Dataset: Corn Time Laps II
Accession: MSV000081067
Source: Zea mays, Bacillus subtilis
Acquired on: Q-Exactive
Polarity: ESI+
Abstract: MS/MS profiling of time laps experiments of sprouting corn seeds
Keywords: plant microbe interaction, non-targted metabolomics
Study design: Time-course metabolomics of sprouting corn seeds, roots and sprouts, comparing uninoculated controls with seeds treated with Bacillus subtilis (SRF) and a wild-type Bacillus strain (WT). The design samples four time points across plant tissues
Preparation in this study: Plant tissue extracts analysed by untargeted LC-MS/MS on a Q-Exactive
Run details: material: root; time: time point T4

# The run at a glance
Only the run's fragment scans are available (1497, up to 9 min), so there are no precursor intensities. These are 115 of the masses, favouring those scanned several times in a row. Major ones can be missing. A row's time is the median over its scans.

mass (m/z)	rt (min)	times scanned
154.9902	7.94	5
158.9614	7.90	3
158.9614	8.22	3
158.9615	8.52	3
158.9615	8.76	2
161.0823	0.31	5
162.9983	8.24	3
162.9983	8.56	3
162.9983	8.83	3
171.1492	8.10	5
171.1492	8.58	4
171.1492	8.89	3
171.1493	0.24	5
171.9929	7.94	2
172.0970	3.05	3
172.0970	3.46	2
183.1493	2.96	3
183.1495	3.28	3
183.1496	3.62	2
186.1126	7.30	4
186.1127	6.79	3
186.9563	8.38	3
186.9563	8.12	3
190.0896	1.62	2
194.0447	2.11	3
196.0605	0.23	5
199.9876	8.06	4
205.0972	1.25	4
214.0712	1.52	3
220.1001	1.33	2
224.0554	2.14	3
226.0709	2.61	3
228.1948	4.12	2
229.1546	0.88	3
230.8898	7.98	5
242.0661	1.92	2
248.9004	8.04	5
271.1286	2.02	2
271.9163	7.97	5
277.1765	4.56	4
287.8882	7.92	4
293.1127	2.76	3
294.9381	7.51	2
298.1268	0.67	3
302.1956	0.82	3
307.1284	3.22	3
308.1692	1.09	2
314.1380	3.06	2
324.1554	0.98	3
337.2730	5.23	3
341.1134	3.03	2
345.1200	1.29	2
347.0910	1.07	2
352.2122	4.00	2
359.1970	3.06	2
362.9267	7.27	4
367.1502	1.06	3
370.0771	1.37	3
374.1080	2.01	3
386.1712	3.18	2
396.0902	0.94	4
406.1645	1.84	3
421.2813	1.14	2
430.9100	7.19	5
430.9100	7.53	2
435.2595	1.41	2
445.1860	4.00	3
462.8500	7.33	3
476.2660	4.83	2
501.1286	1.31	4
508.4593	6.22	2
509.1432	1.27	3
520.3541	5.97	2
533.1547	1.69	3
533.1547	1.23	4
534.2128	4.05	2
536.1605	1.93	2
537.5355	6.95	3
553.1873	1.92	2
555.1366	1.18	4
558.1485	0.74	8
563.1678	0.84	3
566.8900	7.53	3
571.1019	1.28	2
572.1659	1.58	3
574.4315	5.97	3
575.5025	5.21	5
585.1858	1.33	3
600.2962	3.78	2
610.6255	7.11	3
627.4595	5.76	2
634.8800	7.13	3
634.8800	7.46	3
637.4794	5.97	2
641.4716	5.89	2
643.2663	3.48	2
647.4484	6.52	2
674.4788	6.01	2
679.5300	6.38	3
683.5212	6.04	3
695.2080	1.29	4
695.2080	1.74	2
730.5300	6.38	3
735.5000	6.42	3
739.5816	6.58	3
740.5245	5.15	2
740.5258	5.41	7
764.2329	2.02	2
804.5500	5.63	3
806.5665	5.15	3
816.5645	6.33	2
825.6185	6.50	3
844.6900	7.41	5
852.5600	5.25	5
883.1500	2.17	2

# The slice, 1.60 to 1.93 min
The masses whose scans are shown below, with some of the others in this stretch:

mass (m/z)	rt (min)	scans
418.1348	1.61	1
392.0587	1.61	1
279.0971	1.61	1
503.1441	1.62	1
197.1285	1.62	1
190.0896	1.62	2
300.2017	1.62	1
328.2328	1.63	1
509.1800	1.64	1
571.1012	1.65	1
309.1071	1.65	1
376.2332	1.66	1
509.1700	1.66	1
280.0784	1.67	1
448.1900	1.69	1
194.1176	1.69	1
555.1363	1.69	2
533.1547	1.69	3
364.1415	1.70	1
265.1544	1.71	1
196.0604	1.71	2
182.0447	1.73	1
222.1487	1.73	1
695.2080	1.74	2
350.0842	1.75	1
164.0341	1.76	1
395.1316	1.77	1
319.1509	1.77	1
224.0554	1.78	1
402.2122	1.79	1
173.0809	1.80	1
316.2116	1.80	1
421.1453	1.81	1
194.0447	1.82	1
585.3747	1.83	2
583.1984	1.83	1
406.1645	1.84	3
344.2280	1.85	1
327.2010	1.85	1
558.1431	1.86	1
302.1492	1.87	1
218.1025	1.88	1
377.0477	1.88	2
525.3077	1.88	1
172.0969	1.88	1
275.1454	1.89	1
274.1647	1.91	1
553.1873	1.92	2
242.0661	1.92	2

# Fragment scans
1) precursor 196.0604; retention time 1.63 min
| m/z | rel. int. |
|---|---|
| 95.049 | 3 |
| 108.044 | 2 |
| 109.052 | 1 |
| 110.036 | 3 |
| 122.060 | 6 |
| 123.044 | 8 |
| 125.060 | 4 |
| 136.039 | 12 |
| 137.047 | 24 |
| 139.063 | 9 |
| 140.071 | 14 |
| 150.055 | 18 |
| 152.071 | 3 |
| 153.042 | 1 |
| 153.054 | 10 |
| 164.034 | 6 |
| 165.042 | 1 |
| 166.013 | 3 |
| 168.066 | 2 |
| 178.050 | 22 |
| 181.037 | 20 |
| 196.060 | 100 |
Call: Ion formula C9H10NO4+; adduct and structure open.
Annotated peaks:
  95.049 C6H7O+
  108.044 C6H6NO+ (loss of C3H4O3)
  110.036 C6H6O2+•
  122.060 C7H8NO+ (loss of C2H2O3)
  123.044 C7H7O2+ (loss of C2H3NO2)
  125.060 C7H9O2+ (loss of C2HNO2)
  136.039 C7H6NO2+ (loss of C2H4O2)
  137.047 C7H7NO2+•
  139.063 C7H9NO2+•
  140.071 C7H10NO2+ (loss of C2O2)
  150.055 C8H8NO2+ (loss of CH2O2)
  152.071 C8H10NO2+ (loss of CO2)
  153.054 C8H9O3+ (loss of HNCO)
  164.034 C8H6NO3+ (loss of CH4O)
  166.013 C7H4NO4+ (loss of C2H6)
  168.066 C8H10NO3+ (loss of CO)
  178.050 C9H8NO3+ (loss of H2O)
  181.037 C8H7NO4+•
  196.060 C9H10NO4+ precursor

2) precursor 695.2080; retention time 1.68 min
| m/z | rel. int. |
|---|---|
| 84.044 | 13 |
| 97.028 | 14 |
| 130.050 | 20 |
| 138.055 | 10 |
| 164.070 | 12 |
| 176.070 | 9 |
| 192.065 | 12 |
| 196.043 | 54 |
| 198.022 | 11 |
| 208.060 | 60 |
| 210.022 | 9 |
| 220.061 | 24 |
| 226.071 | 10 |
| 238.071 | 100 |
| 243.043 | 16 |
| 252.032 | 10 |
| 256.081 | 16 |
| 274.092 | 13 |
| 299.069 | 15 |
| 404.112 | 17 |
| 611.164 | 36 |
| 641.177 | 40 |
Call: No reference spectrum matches. No formula scored well. Neutral losses: 3 H2O to 641.177. Fragments with one fitting formula: 130.050 C5H8NO3+, 84.044 C4H6NO+.

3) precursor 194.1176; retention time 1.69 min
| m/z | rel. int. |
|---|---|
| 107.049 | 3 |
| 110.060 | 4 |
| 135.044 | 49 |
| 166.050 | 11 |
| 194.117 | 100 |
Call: Ion formula C11H16NO2+; adduct and structure open.
Annotated peaks:
  107.049 C7H7O+ (loss of C4H9NO)
  110.060 C6H8NO+ (loss of C5H8O)
  135.044 C8H7O2+ (loss of C3H9N)
  194.117 C11H16NO2+ precursor

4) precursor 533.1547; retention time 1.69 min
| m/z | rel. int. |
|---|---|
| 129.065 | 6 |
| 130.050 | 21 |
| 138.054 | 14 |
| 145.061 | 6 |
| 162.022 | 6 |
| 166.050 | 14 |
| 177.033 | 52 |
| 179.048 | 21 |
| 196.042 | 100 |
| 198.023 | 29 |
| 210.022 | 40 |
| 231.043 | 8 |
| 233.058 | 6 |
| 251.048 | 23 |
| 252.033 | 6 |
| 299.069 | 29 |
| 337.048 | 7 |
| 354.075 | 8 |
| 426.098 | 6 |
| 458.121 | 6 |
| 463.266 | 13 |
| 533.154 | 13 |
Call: Likely formula C20H28N4O11S ([M+H]+, ion C20H29N4O11S+).
Annotated peaks:
  129.065 C5H9N2O2+
  130.050 C5H8NO3+
  138.054 C7H8NO2+
  145.061 C5H9N2O3+
  162.022 C5H8NO3S+
  166.050 C8H8NO3+
  196.042 C9H10NO2S+
  198.023 C8H8NO3S+
  210.022 C9H8NO3S+
  233.058 C8H13N2O4S+
  252.033 C11H10NO4S+
  299.069 C12H15N2O5S+
  337.048 C14H13N2O6S+
  354.075 C14H16N3O6S+
  458.121 C18H24N3O9S+ (loss of C2H5NO2)
  533.154 C20H29N4O11S+ precursor

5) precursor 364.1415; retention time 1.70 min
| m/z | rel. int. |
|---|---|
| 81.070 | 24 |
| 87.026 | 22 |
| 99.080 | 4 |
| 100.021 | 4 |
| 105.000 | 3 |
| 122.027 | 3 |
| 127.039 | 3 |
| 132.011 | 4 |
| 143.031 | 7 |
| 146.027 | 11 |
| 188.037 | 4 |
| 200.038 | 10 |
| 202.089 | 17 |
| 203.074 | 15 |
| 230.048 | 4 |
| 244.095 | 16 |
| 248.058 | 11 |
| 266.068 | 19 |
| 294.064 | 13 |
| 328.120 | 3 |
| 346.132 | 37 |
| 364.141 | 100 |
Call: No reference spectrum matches. Candidate ion formulas, none certain: C15H26NO7S+, score 0.81. If right, neutral C15H25NO7S, [M+H]+. Assuming C15H26NO7S+: peaks explained: 346.132 C15H24NO6S+, 328.120 C15H22NO5S+, 294.064 C10H16NO7S+, 266.068 C9H16NO6S+, 248.058 C9H14NO5S+, 230.048 C9H12NO4S+, 203.074 C9H15O3S+, 202.089 C9H16NO2S+, 200.038 C8H10NO3S+, 188.037 C7H10NO3S+, 146.027 C5H8NO2S+, 132.011 C4H6NO2S+, 127.039 C6H7O3+, 122.027 C3H8NO2S+, 105.000 C3H5O2S+, 100.021 C4H6NS+, 99.080 C6H11O+, 87.026 C4H7S+, 81.070 C6H9+. Neutral losses: H2O to 346.132, C6H10O5 to 202.089.

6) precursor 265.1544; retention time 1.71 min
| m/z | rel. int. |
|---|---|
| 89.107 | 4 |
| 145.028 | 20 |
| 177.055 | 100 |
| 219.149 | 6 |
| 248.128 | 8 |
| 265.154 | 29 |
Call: Feruloylputrescine, COc1cc(C=CC(=O)NCCCCN)ccc1O; C14H20N2O3, [M+H]+. No standard was run.
Possible structures for C14H20N2O3 [M+H]+ (probability):
  Feruloylputrescine, COc1cc(C=CC(=O)NCCCCN)ccc1O 0.99
  not listed 0.01
Annotated peaks:
  89.107 C4H13N2+ (*NCCCCN)
  145.028 C9H5O2+
  177.055 C10H9O3+ feruloyl acylium
  219.149 C13H19N2O+ (loss of CH2O2)
  248.128 C14H18NO3+ (loss of NH3)
  265.154 C14H21N2O3+ precursor

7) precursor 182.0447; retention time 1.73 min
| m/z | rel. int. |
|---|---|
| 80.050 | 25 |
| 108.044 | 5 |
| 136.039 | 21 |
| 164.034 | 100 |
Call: Likely formula C8H7NO4 ([M+H]+, ion C8H8NO4+).
Possible structures for C8H7NO4 [M+H]+ (probability):
  4-aminophthalic acid, Nc1ccc(C(=O)O)c(C(=O)O)c1 0.15
  DIBOA, O=C1C(O)Oc2ccccc2N1O 0.14
  not listed 0.71
Annotated peaks:
  80.050 C5H6N+
  108.044 C6H6NO+ (loss of C2H2O3)
  136.039 C7H6NO2+ (loss of CH2O2)
  164.034 C8H6NO3+ (loss of H2O)

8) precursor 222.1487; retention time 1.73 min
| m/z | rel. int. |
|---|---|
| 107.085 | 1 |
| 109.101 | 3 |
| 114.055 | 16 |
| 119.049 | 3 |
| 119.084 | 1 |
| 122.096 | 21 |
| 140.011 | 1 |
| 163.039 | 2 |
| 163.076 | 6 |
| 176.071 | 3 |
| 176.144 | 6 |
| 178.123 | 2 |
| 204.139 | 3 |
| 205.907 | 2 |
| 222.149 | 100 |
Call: Ion formula C13H20NO2+; adduct and structure open.
Annotated peaks:
  107.085 C8H11+
  109.101 C8H13+
  114.055 C5H8NO2+
  119.049 C8H7O+
  122.096 C8H12N+
  163.076 C10H11O2+ (loss of C3H9N)
  176.144 C12H18N+ (loss of CH2O2)
  178.123 C11H16NO+ (loss of C2H4O)
  204.139 C13H18NO+ (loss of H2O)
  222.149 C13H20NO2+ precursor

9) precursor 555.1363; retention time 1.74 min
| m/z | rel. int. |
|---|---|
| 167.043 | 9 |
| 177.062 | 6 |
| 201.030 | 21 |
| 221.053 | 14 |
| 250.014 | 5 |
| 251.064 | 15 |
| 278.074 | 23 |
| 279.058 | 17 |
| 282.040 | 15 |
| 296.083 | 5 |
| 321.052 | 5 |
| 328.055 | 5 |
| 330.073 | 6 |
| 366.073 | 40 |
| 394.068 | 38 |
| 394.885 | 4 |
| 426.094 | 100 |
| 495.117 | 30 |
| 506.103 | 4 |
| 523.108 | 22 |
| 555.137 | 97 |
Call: Elutes with scan 4, and together they fit one molecule, C20H28N4O11S, as [M+H]+ there and [M+Na]+ here. That would make the ion C20H28N4NaO11S+.
Annotated peaks:
  167.043 C5H8N2NaO3+
  177.062 C4H9N4O4+
  221.053 C8H10N2NaO4+
  328.055 C13H11N3NaO6+
  426.094 C15H21N3NaO8S+
  523.108 C19H24N4NaO10S+ (loss of CH4O)
  555.137 C20H28N4NaO11S+ precursor

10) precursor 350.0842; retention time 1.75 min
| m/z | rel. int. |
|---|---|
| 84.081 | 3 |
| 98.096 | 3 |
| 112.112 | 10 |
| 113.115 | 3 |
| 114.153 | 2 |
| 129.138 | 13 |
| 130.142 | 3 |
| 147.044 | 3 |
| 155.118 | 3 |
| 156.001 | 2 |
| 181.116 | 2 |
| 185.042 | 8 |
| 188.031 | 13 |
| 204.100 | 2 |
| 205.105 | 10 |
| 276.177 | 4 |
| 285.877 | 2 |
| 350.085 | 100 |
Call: Tentative composition C14H17NNaO8+.

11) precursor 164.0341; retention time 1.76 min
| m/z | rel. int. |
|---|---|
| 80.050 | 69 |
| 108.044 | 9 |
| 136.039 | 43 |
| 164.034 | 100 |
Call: Comes out with scan 7, and together they fit one molecule, C8H7NO4, as [M+H]+ there and [M+H-H2O]+ here. That would make the ion C8H6NO3+.
Annotated peaks:
  80.050 C5H6N+ (loss of C3O3)
  108.044 C6H6NO+ (loss of C2O2)
  136.039 C7H6NO2+ (loss of CO)
  164.034 C8H6NO3+ precursor

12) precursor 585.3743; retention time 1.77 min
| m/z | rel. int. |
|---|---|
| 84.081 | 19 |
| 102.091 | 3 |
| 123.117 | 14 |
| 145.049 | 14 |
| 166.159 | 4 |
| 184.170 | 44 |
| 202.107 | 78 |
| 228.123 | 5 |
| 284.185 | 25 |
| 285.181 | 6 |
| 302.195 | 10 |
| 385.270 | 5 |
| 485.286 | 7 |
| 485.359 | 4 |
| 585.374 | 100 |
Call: Likely formula C30H52N2O9 ([M+H]+, ion C30H53N2O9+). A better scan would help confirm this.
Possible structures for C30H52N2O9 [M+H]+ (probability):
  CC1(C)CC(O)CC(C)(C)N1CCOC(=O)CCC(=O)OC1CC(C)(C)N(CCOC(=O)CCC(=O)O)C(C)(C)C1 (in silico) 0.12
  not listed 0.88
Annotated peaks:
  84.081 C5H10N+
  102.091 C5H12NO+
  123.117 C9H15+
  145.049 C6H9O4+
  166.159 C11H20N+
  184.170 C11H22NO+
  202.107 C9H16NO4+
  228.123 C11H18NO4+
  284.185 C15H26NO4+
  285.181 C14H25N2O4+
  302.195 C15H28NO5+
  385.270 C20H37N2O5+
  485.286 C24H41N2O8+
  485.359 C26H49N2O6+
  585.374 C30H53N2O9+ precursor

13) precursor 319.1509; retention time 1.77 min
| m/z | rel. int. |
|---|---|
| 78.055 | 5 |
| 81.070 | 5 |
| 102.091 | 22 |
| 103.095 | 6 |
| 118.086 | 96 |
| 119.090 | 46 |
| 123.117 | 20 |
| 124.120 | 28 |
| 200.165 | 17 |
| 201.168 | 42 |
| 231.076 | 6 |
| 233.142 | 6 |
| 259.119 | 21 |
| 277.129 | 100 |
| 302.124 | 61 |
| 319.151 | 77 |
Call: Tentative composition C14H19N6O3+. A better scan would help confirm this.
Annotated peaks:
  78.055 C2H8NO2+
  81.070 C6H9+
  102.091 C5H12NO+
  118.086 C5H12NO2+
  123.117 C9H15+
  231.076 C12H11N2O3+ (loss of C2H8N4)
  259.119 C13H15N4O2+ (loss of CH4N2O)
  277.129 C13H17N4O3+ (loss of CH2N2)
  302.124 C14H16N5O3+ (loss of NH3)
  319.151 C14H19N6O3+ precursor

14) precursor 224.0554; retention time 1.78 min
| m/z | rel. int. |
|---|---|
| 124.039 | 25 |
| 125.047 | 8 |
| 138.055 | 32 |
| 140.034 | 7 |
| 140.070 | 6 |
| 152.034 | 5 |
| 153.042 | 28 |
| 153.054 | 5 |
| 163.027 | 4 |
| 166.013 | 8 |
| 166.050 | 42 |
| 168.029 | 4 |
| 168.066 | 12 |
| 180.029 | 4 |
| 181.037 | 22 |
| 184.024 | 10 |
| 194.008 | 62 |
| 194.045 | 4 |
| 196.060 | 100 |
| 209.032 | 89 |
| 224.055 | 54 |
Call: Tentative composition C10H10NO5+.
Annotated peaks:
  124.039 C6H6NO2+
  138.055 C7H8NO2+ (loss of C3H2O3)
  140.034 C6H6NO3+ (loss of C4H4O2)
  140.070 C7H10NO2+ (loss of C3O3)
  152.034 C7H6NO3+ (loss of C3H4O2)
  153.042 C7H7NO3+•
  153.054 C8H9O3+ (loss of C2HNO2)
  166.013 C7H4NO4+ (loss of C3H6O)
  166.050 C8H8NO3+ (loss of C2H2O2)
  168.029 C7H6NO4+ (loss of C3H4O)
  168.066 C8H10NO3+ (loss of C2O2)
  180.029 C8H6NO4+ (loss of C2H4O)
  181.037 C8H7NO4+•
  184.024 C7H6NO5+ (loss of C3H4)
  194.045 C9H8NO4+ (loss of CH2O)
  196.060 C9H10NO4+ (loss of CO)
  209.032 C9H7NO5+•
  224.055 C10H10NO5+ precursor

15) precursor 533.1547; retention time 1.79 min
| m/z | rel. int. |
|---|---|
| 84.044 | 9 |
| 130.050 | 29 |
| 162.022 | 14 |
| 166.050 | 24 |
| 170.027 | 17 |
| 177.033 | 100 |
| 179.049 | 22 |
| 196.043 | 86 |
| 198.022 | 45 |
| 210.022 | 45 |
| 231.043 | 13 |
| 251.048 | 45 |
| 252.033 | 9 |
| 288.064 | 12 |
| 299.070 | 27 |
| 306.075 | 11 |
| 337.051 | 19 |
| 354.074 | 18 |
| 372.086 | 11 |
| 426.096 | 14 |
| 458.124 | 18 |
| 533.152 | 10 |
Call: Likely formula C20H28N4O11S ([M+H]+, ion C20H29N4O11S+).
Annotated peaks:
  84.044 C4H6NO+
  130.050 C5H8NO3+
  162.022 C5H8NO3S+
  166.050 C8H8NO3+
  170.027 C7H8NO2S+
  196.043 C9H10NO2S+
  198.022 C8H8NO3S+
  210.022 C9H8NO3S+
  252.033 C11H10NO4S+
  288.064 C10H14N3O5S+
  299.070 C12H15N2O5S+
  354.074 C14H16N3O6S+
  372.086 C14H18N3O7S+
  426.096 C17H20N3O8S+
  458.124 C18H24N3O9S+ (loss of C2H5NO2)
  533.152 C20H29N4O11S+ precursor

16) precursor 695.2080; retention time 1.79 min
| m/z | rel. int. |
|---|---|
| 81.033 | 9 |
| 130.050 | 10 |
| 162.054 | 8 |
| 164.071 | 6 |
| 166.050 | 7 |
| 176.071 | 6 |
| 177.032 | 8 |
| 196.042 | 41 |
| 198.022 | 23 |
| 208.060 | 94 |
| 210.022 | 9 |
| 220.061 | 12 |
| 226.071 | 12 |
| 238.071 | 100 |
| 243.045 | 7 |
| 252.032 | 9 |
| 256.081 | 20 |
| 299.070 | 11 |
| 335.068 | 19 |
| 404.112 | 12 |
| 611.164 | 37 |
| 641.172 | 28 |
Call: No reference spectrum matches. No formula scored well. Fragments with one fitting formula: 130.050 C5H8NO3+.

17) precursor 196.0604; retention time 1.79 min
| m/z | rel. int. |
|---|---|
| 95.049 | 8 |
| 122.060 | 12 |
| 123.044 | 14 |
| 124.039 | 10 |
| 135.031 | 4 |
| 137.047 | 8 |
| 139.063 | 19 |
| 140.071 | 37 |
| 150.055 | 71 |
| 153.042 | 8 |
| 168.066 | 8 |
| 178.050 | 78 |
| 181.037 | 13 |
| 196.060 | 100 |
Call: Ion formula C9H10NO4+; adduct and structure open.
Annotated peaks:
  95.049 C6H7O+
  122.060 C7H8NO+ (loss of C2H2O3)
  123.044 C7H7O2+ (loss of C2H3NO2)
  124.039 C6H6NO2+ (loss of C3H4O2)
  137.047 C7H7NO2+•
  139.063 C7H9NO2+•
  140.071 C7H10NO2+ (loss of C2O2)
  150.055 C8H8NO2+ (loss of CH2O2)
  153.042 C7H7NO3+•
  168.066 C8H10NO3+ (loss of CO)
  178.050 C9H8NO3+ (loss of H2O)
  181.037 C8H7NO4+•
  196.060 C9H10NO4+ precursor

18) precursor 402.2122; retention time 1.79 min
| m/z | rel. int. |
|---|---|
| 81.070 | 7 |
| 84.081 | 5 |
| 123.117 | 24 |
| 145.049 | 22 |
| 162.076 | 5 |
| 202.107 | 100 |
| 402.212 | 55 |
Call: Likely formula C19H31NO8 ([M+H]+, ion C19H32NO8+).
Possible structures for C19H31NO8 [M+H]+ (probability):
  CC1(C)CC(OC(=O)CCC(=O)O)CC(C)(C)N1CCOC(=O)CCC(=O)O (in silico) 0.22
  not listed 0.78
Annotated peaks:
  81.070 C6H9+
  84.081 C5H10N+
  123.117 C9H15+
  145.049 C6H9O4+
  162.076 C6H12NO4+
  202.107 C9H16NO4+
  402.212 C19H32NO8+ precursor

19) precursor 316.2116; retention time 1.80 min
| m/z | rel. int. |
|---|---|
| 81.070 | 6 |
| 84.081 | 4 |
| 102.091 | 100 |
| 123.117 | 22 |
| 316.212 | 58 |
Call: Likely formula C16H29NO5 ([M+H]+, ion C16H30NO5+).
Possible structures for C16H29NO5 [M+H]+ (probability):
  COC(=O)CCC(=O)OCCN1C(C)(C)CC(O)CC1(C)C 0.11
  CC1(C)CC(OC(=O)CCCC(=O)O)CC(C)(C)N1CCO (in silico) 0.03
  COC(=O)CCC(=O)OC1CC(C)(C)N(CCO)C(C)(C)C1 (in silico) 0.03
  not listed 0.83
Annotated peaks:
  81.070 C6H9+
  84.081 C5H10N+
  102.091 C5H12NO+
  123.117 C9H15+
  316.212 C16H30NO5+ precursor

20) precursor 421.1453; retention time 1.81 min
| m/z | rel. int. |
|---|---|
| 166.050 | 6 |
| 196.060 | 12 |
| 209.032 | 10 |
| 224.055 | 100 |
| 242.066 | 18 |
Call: Likely formula C16H21NO11 ([M+NH4]+, ion C16H25N2O11+).
Annotated peaks:
  166.050 C8H8NO3+
  196.060 C9H10NO4+
  224.055 C10H10NO5+
  242.066 C10H12NO6+

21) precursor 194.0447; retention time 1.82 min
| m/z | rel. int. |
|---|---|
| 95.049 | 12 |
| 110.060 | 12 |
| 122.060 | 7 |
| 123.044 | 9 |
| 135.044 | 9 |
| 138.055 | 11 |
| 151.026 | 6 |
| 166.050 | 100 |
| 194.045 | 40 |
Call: Ion formula C9H8NO4+; adduct and structure open. Possibly formed in the source.
Annotated peaks:
  95.049 C6H7O+ (loss of C3HNO3)
  110.060 C6H8NO+ (loss of C3O3)
  122.060 C7H8NO+ (loss of C2O3)
  123.044 C7H7O2+ (loss of C2HNO2)
  135.044 C8H7O2+ (loss of CHNO2)
  138.055 C7H8NO2+ (loss of C2O2)
  166.050 C8H8NO3+ (loss of CO)
  194.045 C9H8NO4+ precursor

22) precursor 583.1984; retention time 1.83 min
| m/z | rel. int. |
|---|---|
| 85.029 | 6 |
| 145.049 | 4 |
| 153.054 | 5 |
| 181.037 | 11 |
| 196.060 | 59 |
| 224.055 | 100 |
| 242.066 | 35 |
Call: Likely formula C22H31NO16 ([M+NH4]+, ion C22H35N2O16+).
Annotated peaks:
  85.029 C4H5O2+
  145.049 C6H9O4+
  153.054 C8H9O3+
  181.037 C8H7NO4+•
  196.060 C9H10NO4+
  224.055 C10H10NO5+
  242.066 C10H12NO6+

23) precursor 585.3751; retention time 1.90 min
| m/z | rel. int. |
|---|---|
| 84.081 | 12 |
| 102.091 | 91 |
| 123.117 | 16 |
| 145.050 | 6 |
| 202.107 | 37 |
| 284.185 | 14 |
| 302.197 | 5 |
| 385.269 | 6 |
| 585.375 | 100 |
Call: Tentative composition C30H53N2O9+.
Possible structures for C30H52N2O9 [M+H]+ (probability):
  CC1(C)CC(OC(=O)CCC(=O)OC2CC(C)(C)N(CCOC(=O)CCC(=O)O)C(C)(C)C2)CC(C)(C)N1CCO (in silico) 0.10
  not listed 0.90
Annotated peaks:
  84.081 C5H10N+
  102.091 C5H12NO+
  123.117 C9H15+
  145.050 C6H9O4+
  202.107 C9H16NO4+
  284.185 C15H26NO4+
  302.197 C15H28NO5+
  385.269 C20H37N2O5+
  585.375 C30H53N2O9+ precursor

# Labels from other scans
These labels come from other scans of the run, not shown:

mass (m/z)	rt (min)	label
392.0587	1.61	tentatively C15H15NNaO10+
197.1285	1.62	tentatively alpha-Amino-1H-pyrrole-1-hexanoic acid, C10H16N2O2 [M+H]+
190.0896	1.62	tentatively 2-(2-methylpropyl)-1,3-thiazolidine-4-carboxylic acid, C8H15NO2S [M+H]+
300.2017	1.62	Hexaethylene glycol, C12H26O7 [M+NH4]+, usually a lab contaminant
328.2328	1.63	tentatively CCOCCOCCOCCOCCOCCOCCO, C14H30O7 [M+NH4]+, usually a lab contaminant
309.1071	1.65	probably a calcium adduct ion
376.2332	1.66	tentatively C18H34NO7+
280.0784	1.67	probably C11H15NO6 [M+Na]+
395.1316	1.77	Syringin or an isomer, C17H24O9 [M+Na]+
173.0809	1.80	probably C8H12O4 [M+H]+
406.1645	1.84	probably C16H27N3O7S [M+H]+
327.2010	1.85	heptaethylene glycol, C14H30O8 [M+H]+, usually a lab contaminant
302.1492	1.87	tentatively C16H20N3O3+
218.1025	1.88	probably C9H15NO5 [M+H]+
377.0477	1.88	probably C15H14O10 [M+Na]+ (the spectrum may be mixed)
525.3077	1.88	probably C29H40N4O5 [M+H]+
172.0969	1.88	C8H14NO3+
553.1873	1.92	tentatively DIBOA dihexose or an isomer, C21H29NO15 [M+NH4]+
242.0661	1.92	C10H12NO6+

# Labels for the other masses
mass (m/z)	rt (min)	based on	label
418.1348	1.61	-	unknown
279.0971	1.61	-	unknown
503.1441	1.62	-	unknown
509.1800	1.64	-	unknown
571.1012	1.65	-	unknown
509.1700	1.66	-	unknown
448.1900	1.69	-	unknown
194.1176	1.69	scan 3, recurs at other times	C11H16NO2+ (perhaps background, or a peak's tail)
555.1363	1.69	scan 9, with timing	probably [M+Na]+ of the molecule that gives 533.1547 (C20H28N4O11S)
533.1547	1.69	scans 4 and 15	probably C20H28N4O11S [M+H]+
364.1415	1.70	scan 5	unknown
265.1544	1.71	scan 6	Feruloylputrescine, C14H20N2O3 [M+H]+
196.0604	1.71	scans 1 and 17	C9H10NO4+
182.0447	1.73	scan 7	probably C8H7NO4 [M+H]+
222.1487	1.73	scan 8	C13H20NO2+
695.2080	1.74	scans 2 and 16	unknown
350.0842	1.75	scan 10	tentatively C14H17NNaO8+
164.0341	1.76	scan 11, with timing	probably [M+H-H2O]+ of the molecule that gives 182.0447 (C8H7NO4)
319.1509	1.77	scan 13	tentatively C14H19N6O3+
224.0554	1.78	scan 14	tentatively C10H10NO5+
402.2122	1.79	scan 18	probably C19H31NO8 [M+H]+
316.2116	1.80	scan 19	probably C16H29NO5 [M+H]+
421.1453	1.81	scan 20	probably C16H21NO11 [M+NH4]+
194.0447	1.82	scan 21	C9H8NO4+
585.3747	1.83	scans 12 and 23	probably C30H52N2O9 [M+H]+
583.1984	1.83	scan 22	probably C22H31NO16 [M+NH4]+
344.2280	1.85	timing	probably [M+NH4]+ of the molecule that gives 327.2010 (heptaethylene glycol), usually a lab contaminant
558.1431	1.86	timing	probably [M+Na]+ of the molecule that gives 553.1873 (tentatively DIBOA dihexose or an isomer)
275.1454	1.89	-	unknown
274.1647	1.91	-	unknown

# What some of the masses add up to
- At 1.69 min, 2 masses probably come from one molecule, C20H28N4O11S: 533.1547 [M+H]+ and 555.1363 [M+Na]+.
- At 1.73 min, 2 masses probably come from one molecule, C8H7NO4: 182.0447 [M+H]+ and 164.0341 [M+H-H2O]+.
- At 1.85 min, 2 masses probably come from one molecule, heptaethylene glycol (C14H30O8), usually a lab contaminant: 327.2010 [M+H]+ and 344.2280 [M+NH4]+.
- At 1.92 min, 2 masses probably come from one molecule, tentatively DIBOA dihexose or an isomer (C21H29NO15): 553.1873 [M+NH4]+ and 558.1431 [M+Na]+.